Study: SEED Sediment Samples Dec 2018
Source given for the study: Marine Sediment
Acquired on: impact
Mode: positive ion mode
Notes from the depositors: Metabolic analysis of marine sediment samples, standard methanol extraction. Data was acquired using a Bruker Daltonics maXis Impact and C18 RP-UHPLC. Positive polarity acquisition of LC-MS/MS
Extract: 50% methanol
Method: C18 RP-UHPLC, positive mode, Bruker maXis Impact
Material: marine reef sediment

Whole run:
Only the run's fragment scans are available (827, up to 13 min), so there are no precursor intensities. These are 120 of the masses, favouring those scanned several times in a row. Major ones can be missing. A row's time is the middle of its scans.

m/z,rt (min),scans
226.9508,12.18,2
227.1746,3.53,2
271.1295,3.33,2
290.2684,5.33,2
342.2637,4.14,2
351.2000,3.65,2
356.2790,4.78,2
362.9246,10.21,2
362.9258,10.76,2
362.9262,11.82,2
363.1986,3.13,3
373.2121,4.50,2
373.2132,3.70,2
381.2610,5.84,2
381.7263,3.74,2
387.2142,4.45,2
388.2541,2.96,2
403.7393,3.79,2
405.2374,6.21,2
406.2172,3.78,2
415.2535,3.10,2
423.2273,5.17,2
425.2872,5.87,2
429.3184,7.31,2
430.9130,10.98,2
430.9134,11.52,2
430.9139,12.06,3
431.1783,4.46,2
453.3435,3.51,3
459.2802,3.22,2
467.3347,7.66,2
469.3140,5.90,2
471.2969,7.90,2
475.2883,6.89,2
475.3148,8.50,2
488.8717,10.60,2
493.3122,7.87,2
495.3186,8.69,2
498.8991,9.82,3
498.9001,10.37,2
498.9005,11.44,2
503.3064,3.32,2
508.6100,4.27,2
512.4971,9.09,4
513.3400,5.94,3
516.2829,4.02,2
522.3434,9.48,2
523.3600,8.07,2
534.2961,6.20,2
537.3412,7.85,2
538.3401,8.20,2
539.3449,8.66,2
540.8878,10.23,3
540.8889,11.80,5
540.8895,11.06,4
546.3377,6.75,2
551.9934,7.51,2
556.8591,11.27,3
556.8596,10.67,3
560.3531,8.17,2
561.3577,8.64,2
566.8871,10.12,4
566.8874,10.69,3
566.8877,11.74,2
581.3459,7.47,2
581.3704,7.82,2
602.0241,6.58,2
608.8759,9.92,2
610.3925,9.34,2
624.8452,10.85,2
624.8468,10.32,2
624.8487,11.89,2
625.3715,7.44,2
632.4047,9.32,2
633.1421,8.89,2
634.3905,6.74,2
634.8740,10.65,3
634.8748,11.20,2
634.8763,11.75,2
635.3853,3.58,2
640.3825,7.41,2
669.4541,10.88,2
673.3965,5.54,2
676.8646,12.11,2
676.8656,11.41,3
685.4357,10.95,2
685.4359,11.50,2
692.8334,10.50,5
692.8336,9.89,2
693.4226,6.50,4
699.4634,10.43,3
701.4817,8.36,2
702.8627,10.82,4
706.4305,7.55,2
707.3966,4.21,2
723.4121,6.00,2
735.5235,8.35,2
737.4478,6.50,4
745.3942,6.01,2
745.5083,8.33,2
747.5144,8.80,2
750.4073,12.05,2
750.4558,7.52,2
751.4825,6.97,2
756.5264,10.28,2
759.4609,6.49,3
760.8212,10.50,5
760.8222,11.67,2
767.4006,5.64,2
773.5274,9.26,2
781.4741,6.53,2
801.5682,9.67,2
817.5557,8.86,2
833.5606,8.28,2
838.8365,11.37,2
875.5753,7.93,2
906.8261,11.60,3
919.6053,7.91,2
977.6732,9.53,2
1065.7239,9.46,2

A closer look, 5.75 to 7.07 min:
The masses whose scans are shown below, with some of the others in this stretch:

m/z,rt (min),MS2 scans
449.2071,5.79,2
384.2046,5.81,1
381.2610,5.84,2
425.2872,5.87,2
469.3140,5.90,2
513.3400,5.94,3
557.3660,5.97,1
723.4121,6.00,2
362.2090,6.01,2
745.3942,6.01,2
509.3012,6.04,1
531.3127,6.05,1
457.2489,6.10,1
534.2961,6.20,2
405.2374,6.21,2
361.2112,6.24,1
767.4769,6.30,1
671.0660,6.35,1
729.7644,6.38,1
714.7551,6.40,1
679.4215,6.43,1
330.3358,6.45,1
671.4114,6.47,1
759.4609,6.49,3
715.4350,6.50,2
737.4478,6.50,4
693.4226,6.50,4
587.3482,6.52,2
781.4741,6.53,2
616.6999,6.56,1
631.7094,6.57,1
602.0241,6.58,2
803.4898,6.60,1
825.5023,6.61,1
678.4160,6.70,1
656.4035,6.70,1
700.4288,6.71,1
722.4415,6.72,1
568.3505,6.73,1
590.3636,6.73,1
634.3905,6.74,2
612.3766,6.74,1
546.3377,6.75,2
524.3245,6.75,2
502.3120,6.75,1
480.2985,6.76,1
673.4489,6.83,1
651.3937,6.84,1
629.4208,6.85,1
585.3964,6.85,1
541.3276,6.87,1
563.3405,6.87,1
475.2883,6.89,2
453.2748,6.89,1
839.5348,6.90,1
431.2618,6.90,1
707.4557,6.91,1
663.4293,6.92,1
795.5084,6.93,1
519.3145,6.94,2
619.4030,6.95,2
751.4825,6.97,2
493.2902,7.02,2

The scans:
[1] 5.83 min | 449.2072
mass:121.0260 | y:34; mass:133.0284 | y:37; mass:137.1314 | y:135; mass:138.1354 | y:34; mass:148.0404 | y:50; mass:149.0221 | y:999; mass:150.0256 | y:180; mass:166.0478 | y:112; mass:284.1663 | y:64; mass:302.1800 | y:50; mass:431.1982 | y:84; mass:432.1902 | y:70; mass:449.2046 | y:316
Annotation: Ion formula C26H29N2O5+; adduct and structure open. A better scan would help confirm this.

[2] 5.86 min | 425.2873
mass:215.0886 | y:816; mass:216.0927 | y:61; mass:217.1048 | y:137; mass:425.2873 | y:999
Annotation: Ion C22H42NaO6+, likely [M+Na]+ of C22H42O6; structure open. (p = 0.74).
Assigned peaks:
  215.0886 C8H16NaO5+
  217.1048 C8H18NaO5+
  425.2873 C22H42NaO6+ (precursor)

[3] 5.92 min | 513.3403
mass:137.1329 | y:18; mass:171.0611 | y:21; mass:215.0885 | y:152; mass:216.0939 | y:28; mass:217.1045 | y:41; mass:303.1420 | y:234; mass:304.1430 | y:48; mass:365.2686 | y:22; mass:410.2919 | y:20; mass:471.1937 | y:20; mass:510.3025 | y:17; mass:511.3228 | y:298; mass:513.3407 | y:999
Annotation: Best ion formula, uncertain: C26H50NaO8+. (p = 0.69).
Assigned peaks:
  137.1329 C10H17+
  215.0885 C8H16NaO5+
  217.1045 C8H18NaO5+
  303.1420 C12H24NaO7+
  513.3407 C26H50NaO8+ (precursor)

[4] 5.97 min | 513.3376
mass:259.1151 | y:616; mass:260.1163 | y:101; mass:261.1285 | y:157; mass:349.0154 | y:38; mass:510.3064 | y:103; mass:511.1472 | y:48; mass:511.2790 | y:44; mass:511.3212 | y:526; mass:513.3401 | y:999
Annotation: Best ion formula, uncertain: C26H50NaO8+. A better scan would help confirm this.

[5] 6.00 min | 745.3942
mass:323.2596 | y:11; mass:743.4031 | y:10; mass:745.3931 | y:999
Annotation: Ion C43H54N4NaO6+, likely [M+Na]+ of C43H54N4O6; structure open. Another ion of the same compound would help confirm this. (p = 0.70).
Assigned peaks:
  323.2596 C23H33N+•
  745.3931 C43H54N4NaO6+ (precursor)

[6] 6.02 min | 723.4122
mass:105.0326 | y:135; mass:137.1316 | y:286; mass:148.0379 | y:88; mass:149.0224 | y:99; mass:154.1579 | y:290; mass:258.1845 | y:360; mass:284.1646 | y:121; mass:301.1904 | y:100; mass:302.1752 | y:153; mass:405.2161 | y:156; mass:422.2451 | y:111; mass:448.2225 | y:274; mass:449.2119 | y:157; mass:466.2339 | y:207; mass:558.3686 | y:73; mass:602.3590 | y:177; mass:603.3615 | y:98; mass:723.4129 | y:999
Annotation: Comes out with scan 5, and together they fit one molecule, C43H54N4O6, as [M+Na]+ there and [M+H]+ here. The ion is then C43H55N4O6+.
Assigned peaks:
  105.0326 C7H5O+
  137.1316 C10H17+
  148.0379 C6H4N4O+•
  149.0224 C8H5O3+
  154.1579 C10H20N+
  258.1845 C17H24NO+
  284.1646 C18H22NO2+
  301.1904 C18H25N2O2+
  302.1752 C18H24NO3+
  405.2161 C25H29N2O3+
  448.2225 C26H30N3O4+
  449.2119 C31H29O3+
  466.2339 C26H32N3O5+
  558.3686 C35H48N3O3+
  602.3590 C36H48N3O5+
  723.4129 C43H55N4O6+ (precursor)

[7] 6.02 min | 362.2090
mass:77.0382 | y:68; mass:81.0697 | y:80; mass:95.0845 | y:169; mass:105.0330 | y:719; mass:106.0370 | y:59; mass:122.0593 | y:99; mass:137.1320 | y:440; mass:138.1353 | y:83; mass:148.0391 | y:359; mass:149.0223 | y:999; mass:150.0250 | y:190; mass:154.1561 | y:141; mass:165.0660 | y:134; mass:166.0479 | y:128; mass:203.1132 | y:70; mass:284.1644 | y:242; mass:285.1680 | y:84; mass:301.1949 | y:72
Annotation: Small ions: 137.1320 C10H17+, 81.0697 C6H9+, 77.0382 C6H5+.

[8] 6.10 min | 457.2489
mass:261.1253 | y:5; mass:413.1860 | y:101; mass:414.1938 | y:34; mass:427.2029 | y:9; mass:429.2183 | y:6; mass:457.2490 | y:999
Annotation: Ion formula C29H33N2O3+; adduct and structure open. (p = 0.98). Class: Benzopyrans.
Structure candidates, most likely first:
  0.26 CCN(CC)c1ccc2c(-c3ccccc3C(=O)OC)c3ccc(=[N+](CC)CC)cc-3oc2c1 as [M]+
  0.04 CCN(CC)c1ccc2c(c1)Oc1cc(N(CC)CC)ccc1C21OC(=O)c2cc(C)ccc21 as [M+H]+
  0.70 other
Assigned peaks:
  413.1860 C26H25N2O3+ (loss of C3H8)
  414.1938 C26H26N2O3+•
  429.2183 C27H29N2O3+ (loss of C2H4)
  457.2490 C29H33N2O3+ (precursor)

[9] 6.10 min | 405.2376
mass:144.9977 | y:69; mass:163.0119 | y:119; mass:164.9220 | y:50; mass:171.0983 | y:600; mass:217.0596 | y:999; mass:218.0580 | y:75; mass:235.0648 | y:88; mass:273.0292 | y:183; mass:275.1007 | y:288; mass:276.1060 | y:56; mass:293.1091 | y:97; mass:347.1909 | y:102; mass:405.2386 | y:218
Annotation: Ion C18H39NaO6P+, likely [M+Na]+ of C18H39O6P; structure open. (p = 0.78).
Assigned peaks:
  163.0119 C3H9NaO4P+
  171.0983 C7H16NaO3+
  217.0596 C7H15NaO4P+
  275.1007 C10H21NaO5P+
  405.2386 C18H39NaO6P+ (precursor)

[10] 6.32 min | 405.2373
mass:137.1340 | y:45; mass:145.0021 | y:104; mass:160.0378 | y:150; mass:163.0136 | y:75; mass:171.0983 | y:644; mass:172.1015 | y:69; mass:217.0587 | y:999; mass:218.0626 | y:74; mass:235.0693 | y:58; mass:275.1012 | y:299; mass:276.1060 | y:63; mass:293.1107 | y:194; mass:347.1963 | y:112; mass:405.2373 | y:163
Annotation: Ion C18H39NaO6P+, likely [M+Na]+ of C18H39O6P; structure open.

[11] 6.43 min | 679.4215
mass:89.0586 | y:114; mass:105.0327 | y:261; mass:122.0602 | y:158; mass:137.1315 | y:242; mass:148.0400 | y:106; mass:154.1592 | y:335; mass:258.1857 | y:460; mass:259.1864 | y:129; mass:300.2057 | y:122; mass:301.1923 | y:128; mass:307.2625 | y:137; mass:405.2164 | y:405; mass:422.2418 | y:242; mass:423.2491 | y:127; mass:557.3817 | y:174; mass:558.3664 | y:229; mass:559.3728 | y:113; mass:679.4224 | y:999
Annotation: Ion C42H55N4O4+, likely [M+H]+ of C42H54N4O4; structure open. (p = 0.76).
Assigned peaks:
  105.0327 C7H5O+
  122.0602 C7H8NO+
  137.1315 C10H17+
  148.0400 C8H6NO2+
  154.1592 C10H20N+
  258.1857 C17H24NO+
  300.2057 C18H26N3O+
  307.2625 C20H35O2+
  405.2164 C25H29N2O3+
  422.2418 C25H32N3O3+
  558.3664 C35H48N3O3+
  679.4224 C42H55N4O4+ (precursor)

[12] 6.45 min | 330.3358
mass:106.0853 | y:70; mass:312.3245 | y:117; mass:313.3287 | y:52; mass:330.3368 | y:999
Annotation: Best ion formula, uncertain: C20H44NO2+. (p = 0.88).
Assigned peaks:
  106.0853 C4H12NO2+
  312.3245 C20H42NO+ (loss of H2O)
  330.3368 C20H44NO2+ (precursor)

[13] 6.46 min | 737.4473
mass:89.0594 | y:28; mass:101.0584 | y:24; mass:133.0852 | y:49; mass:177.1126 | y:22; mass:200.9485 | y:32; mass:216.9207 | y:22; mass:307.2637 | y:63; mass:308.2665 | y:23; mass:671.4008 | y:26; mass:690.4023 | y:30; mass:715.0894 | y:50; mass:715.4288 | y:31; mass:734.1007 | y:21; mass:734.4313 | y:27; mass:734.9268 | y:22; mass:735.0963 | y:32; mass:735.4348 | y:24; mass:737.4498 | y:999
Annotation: Best ion formula, uncertain: C40H65O12+.

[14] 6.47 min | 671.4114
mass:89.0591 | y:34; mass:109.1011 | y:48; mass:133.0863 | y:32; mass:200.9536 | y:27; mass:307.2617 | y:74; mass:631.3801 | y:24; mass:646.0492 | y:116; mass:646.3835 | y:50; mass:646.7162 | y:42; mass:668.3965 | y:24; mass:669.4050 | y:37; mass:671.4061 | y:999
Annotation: Small ions: 133.0863 C6H13O3+, 109.1011 C8H13+, 89.0591 C4H9O2+.

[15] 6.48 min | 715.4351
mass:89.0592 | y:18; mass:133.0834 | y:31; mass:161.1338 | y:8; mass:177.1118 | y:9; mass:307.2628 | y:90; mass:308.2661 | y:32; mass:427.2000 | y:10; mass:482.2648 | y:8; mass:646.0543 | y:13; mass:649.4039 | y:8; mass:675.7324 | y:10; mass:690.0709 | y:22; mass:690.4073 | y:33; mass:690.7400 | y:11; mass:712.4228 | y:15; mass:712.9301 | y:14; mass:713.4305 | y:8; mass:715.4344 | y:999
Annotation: Small ions: 89.0592 C4H9O2+.

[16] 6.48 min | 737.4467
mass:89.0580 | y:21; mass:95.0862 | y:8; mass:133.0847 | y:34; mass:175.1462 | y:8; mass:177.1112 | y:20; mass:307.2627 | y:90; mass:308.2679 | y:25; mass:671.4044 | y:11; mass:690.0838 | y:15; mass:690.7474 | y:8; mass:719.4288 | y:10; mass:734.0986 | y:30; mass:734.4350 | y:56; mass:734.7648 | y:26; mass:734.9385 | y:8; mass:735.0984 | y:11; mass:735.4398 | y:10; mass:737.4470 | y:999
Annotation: Best ion formula, uncertain: C40H65O12+. A better scan would help confirm this.

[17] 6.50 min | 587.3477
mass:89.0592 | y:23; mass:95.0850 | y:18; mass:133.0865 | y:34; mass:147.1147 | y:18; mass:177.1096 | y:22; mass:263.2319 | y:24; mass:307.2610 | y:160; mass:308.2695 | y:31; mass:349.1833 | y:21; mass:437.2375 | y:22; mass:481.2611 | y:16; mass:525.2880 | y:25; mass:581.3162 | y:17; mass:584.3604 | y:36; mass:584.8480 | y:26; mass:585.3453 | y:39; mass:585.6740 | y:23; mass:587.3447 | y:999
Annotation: Small ions: 95.0850 C7H11+, 89.0592 C4H9O2+.

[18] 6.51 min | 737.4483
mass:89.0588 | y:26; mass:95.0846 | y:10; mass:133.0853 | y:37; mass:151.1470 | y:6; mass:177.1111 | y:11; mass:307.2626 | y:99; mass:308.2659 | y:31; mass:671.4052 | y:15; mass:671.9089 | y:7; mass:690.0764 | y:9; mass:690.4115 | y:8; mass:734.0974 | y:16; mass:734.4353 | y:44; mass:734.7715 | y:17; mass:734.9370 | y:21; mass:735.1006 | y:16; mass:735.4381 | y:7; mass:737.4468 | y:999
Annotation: Best ion formula, uncertain: C40H65O12+. A better scan would help confirm this. (p = 0.75).
Assigned peaks:
  89.0588 C4H9O2+
  95.0846 C7H11+
  133.0853 C6H13O3+
  151.1470 C11H19+
  177.1111 C8H17O4+
  307.2626 C20H35O2+
  737.4468 C40H65O12+ (precursor)

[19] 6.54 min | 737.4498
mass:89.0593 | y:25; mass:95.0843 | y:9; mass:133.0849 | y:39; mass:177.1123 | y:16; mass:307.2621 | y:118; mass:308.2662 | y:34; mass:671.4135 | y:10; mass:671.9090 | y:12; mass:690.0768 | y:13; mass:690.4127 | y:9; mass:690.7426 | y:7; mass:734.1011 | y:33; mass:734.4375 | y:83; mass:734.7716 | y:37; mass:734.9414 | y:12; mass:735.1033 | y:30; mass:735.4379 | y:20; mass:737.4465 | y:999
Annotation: Best ion formula, uncertain: C40H65O12+. A better scan would help confirm this.

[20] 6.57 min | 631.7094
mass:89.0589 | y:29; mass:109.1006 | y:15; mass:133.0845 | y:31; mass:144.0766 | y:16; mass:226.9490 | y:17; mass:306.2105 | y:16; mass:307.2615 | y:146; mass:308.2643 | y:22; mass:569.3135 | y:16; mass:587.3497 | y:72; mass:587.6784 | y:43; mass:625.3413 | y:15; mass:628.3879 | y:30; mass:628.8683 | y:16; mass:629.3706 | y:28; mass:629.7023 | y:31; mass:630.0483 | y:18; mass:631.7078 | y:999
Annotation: Small ions: 144.0766 C5H10N3O2+, 109.1006 C8H13+.

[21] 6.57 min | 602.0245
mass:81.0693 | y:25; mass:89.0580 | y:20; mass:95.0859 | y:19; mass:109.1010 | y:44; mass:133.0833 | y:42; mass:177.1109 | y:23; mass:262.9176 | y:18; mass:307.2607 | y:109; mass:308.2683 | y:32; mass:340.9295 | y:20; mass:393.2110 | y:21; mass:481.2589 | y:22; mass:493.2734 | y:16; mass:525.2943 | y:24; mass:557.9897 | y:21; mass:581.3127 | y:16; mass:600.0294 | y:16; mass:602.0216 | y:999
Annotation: Small ions: 109.1010 C8H13+, 95.0859 C7H11+, 81.0693 C6H9+.

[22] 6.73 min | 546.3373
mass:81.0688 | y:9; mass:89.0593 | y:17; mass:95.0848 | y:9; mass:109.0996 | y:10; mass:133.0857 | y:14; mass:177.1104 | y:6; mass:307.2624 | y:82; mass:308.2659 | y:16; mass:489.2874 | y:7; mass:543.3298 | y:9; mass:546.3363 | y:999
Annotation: Small ions: 133.0857 C6H13O3+, 95.0848 C7H11+, 89.0593 C4H9O2+.

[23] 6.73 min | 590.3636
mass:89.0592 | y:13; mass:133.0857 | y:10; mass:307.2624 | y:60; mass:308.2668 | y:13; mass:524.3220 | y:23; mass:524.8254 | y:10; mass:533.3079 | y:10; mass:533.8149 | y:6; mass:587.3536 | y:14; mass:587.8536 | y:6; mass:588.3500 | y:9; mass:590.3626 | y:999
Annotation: Small ions: 133.0857 C6H13O3+, 89.0592 C4H9O2+.

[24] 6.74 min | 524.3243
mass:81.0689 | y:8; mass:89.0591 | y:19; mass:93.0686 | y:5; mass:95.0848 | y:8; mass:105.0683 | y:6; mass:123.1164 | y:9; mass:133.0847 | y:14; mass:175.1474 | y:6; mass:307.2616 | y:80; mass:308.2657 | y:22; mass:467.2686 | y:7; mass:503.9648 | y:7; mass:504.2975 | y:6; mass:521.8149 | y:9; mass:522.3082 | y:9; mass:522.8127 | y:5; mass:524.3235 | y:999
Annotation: Small ions: 123.1164 C9H15+, 95.0848 C7H11+, 89.0591 C4H9O2+.

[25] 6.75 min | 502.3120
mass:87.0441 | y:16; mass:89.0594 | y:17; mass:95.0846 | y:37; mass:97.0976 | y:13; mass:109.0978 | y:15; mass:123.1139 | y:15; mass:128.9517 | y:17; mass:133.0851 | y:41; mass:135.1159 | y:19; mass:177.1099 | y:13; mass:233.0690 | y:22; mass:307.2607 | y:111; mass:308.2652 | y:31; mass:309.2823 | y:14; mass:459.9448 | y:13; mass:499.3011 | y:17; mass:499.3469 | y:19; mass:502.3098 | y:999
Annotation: Small ions: 89.0594 C4H9O2+, 87.0441 C4H7O2+.

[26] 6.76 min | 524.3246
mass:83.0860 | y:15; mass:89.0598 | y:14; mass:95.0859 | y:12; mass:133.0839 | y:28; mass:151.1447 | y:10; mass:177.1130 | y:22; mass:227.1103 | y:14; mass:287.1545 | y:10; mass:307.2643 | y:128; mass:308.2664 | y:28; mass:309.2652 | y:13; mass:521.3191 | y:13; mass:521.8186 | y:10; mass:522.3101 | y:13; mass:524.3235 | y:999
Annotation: Small ions: 95.0859 C7H11+, 89.0598 C4H9O2+, 83.0860 C6H11+.

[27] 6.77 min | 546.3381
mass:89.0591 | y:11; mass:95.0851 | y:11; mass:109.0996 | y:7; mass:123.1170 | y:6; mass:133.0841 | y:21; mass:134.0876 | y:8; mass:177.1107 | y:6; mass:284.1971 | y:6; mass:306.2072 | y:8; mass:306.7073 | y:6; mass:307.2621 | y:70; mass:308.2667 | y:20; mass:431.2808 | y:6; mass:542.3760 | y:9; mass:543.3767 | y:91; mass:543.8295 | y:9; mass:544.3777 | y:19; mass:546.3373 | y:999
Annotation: Small ions: 123.1170 C9H15+, 95.0851 C7H11+, 89.0591 C4H9O2+.

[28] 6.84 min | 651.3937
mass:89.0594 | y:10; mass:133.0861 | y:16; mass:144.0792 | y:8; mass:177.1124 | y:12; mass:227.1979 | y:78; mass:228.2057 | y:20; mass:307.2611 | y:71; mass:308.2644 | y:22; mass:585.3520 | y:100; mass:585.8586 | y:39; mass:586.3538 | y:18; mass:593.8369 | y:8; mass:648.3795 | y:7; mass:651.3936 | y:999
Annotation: Small ions: 133.0861 C6H13O3+, 89.0594 C4H9O2+.

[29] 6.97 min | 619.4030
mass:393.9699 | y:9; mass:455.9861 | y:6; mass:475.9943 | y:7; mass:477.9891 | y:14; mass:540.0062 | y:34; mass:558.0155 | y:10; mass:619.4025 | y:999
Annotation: Best ion formula, uncertain: C30H60NaO11+.

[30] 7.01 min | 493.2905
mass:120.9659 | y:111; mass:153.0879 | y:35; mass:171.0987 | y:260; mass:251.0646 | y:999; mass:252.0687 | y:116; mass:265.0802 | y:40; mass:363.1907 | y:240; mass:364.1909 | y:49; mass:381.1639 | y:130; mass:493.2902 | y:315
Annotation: Ion C22H47NaO8P+, likely [M+Na]+ of C22H47O8P; structure open. (p = 0.82).
Assigned peaks:
  171.0987 C7H16NaO3+
  251.0646 C7H17NaO6P+
  363.1907 C15H33NaO6P+
  381.1639 C14H31NaO8P+
  493.2902 C22H47NaO8P+ (precursor)

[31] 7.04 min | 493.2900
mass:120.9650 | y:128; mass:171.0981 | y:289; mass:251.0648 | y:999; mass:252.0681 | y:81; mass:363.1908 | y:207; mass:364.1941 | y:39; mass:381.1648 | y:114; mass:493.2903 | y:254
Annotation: Ion C22H47NaO8P+, likely [M+Na]+ of C22H47O8P; structure open. (p = 0.82).
Assigned peaks:
  171.0981 C7H16NaO3+
  251.0648 C7H17NaO6P+
  363.1908 C15H33NaO6P+
  381.1648 C14H31NaO8P+
  493.2903 C22H47NaO8P+ (precursor)

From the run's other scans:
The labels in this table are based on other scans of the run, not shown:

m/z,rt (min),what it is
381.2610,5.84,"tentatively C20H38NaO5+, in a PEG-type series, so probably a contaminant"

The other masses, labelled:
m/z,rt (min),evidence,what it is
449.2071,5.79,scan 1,probably C26H29N2O5+
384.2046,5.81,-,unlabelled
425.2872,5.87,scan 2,"probably C22H42O6 [M+Na]+, in a PEG-type series, so probably a contaminant"
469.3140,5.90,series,"likely a PEG-type polymer or detergent, one of a series with steps of C2H4O"
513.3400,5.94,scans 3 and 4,"tentatively C26H50NaO8+, in a PEG-type series, so probably a contaminant"
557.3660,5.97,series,"likely a PEG-type polymer or detergent, one of a series with steps of C2H4O"
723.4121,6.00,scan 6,probably C43H54N4O6 [M+H]+
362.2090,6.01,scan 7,unlabelled
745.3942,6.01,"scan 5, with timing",probably [M+Na]+ of the molecule that gives 723.4121 (C43H54N4O6)
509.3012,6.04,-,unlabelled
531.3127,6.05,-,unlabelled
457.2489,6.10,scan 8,C29H33N2O3+
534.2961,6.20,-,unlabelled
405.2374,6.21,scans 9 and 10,probably C18H39O6P [M+Na]+
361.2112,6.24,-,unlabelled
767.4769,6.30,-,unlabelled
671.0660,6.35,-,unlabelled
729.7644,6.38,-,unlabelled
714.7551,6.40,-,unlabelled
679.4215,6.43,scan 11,probably C42H54N4O4 [M+H]+
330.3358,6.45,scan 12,tentatively C20H44NO2+
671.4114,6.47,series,"likely a PEG-type polymer or detergent, one of a series with steps of C2H4O"
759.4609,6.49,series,"likely a PEG-type polymer or detergent, one of a series with steps of C2H4O"
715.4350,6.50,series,"likely a PEG-type polymer or detergent, one of a series with steps of C2H4O"
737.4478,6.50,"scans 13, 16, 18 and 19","tentatively C40H65O12+, in a PEG-type series, so probably a contaminant"
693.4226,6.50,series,"likely a PEG-type polymer or detergent, one of a series with steps of C2H4O"
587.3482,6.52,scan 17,unlabelled
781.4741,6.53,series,"likely a PEG-type polymer or detergent, one of a series with steps of C2H4O"
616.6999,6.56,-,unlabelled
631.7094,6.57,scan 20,unlabelled
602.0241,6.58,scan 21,unlabelled
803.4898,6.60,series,"likely a PEG-type polymer or detergent, one of a series with steps of C2H4O"
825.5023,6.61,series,"likely a PEG-type polymer or detergent, one of a series with steps of C2H4O"
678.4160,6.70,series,"likely a PEG-type polymer or detergent, one of a series with steps of C2H4O"
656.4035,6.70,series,"likely a PEG-type polymer or detergent, one of a series with steps of C2H4O"
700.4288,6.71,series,"likely a PEG-type polymer or detergent, one of a series with steps of C2H4O"
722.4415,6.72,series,"likely a PEG-type polymer or detergent, one of a series with steps of C2H4O"
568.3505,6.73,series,"likely a PEG-type polymer or detergent, one of a series with steps of C2H4O"
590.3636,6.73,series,"likely a PEG-type polymer or detergent, one of a series with steps of C2H4O"
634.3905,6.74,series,"likely a PEG-type polymer or detergent, one of a series with steps of C2H4O"
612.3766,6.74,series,"likely a PEG-type polymer or detergent, one of a series with steps of C2H4O"
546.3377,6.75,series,"likely a PEG-type polymer or detergent, one of a series with steps of C2H4O"
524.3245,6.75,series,"likely a PEG-type polymer or detergent, one of a series with steps of C2H4O"
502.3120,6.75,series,"likely a PEG-type polymer or detergent, one of a series with steps of C2H4O"
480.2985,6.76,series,"likely a PEG-type polymer or detergent, one of a series with steps of C2H4O"
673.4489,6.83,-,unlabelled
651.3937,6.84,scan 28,unlabelled
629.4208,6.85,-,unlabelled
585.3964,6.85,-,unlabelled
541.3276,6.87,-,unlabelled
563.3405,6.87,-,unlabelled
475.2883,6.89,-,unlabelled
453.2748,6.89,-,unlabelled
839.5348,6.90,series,"likely a PEG-type polymer or detergent, one of a series with steps of C2H4O"
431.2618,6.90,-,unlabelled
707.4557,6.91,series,"likely a PEG-type polymer or detergent, one of a series with steps of C2H4O"
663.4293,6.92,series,"likely a PEG-type polymer or detergent, one of a series with steps of C2H4O"
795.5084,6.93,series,"likely a PEG-type polymer or detergent, one of a series with steps of C2H4O"
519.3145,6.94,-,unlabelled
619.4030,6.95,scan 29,"tentatively C30H60NaO11+, in a PEG-type series, so probably a contaminant"
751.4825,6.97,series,"likely a PEG-type polymer or detergent, one of a series with steps of C2H4O"
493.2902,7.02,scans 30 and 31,probably C22H47O8P [M+Na]+

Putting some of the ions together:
- At 6.00 min, 2 masses probably come from one molecule, C43H54N4O6: 723.4121 [M+H]+ and 745.3942 [M+Na]+.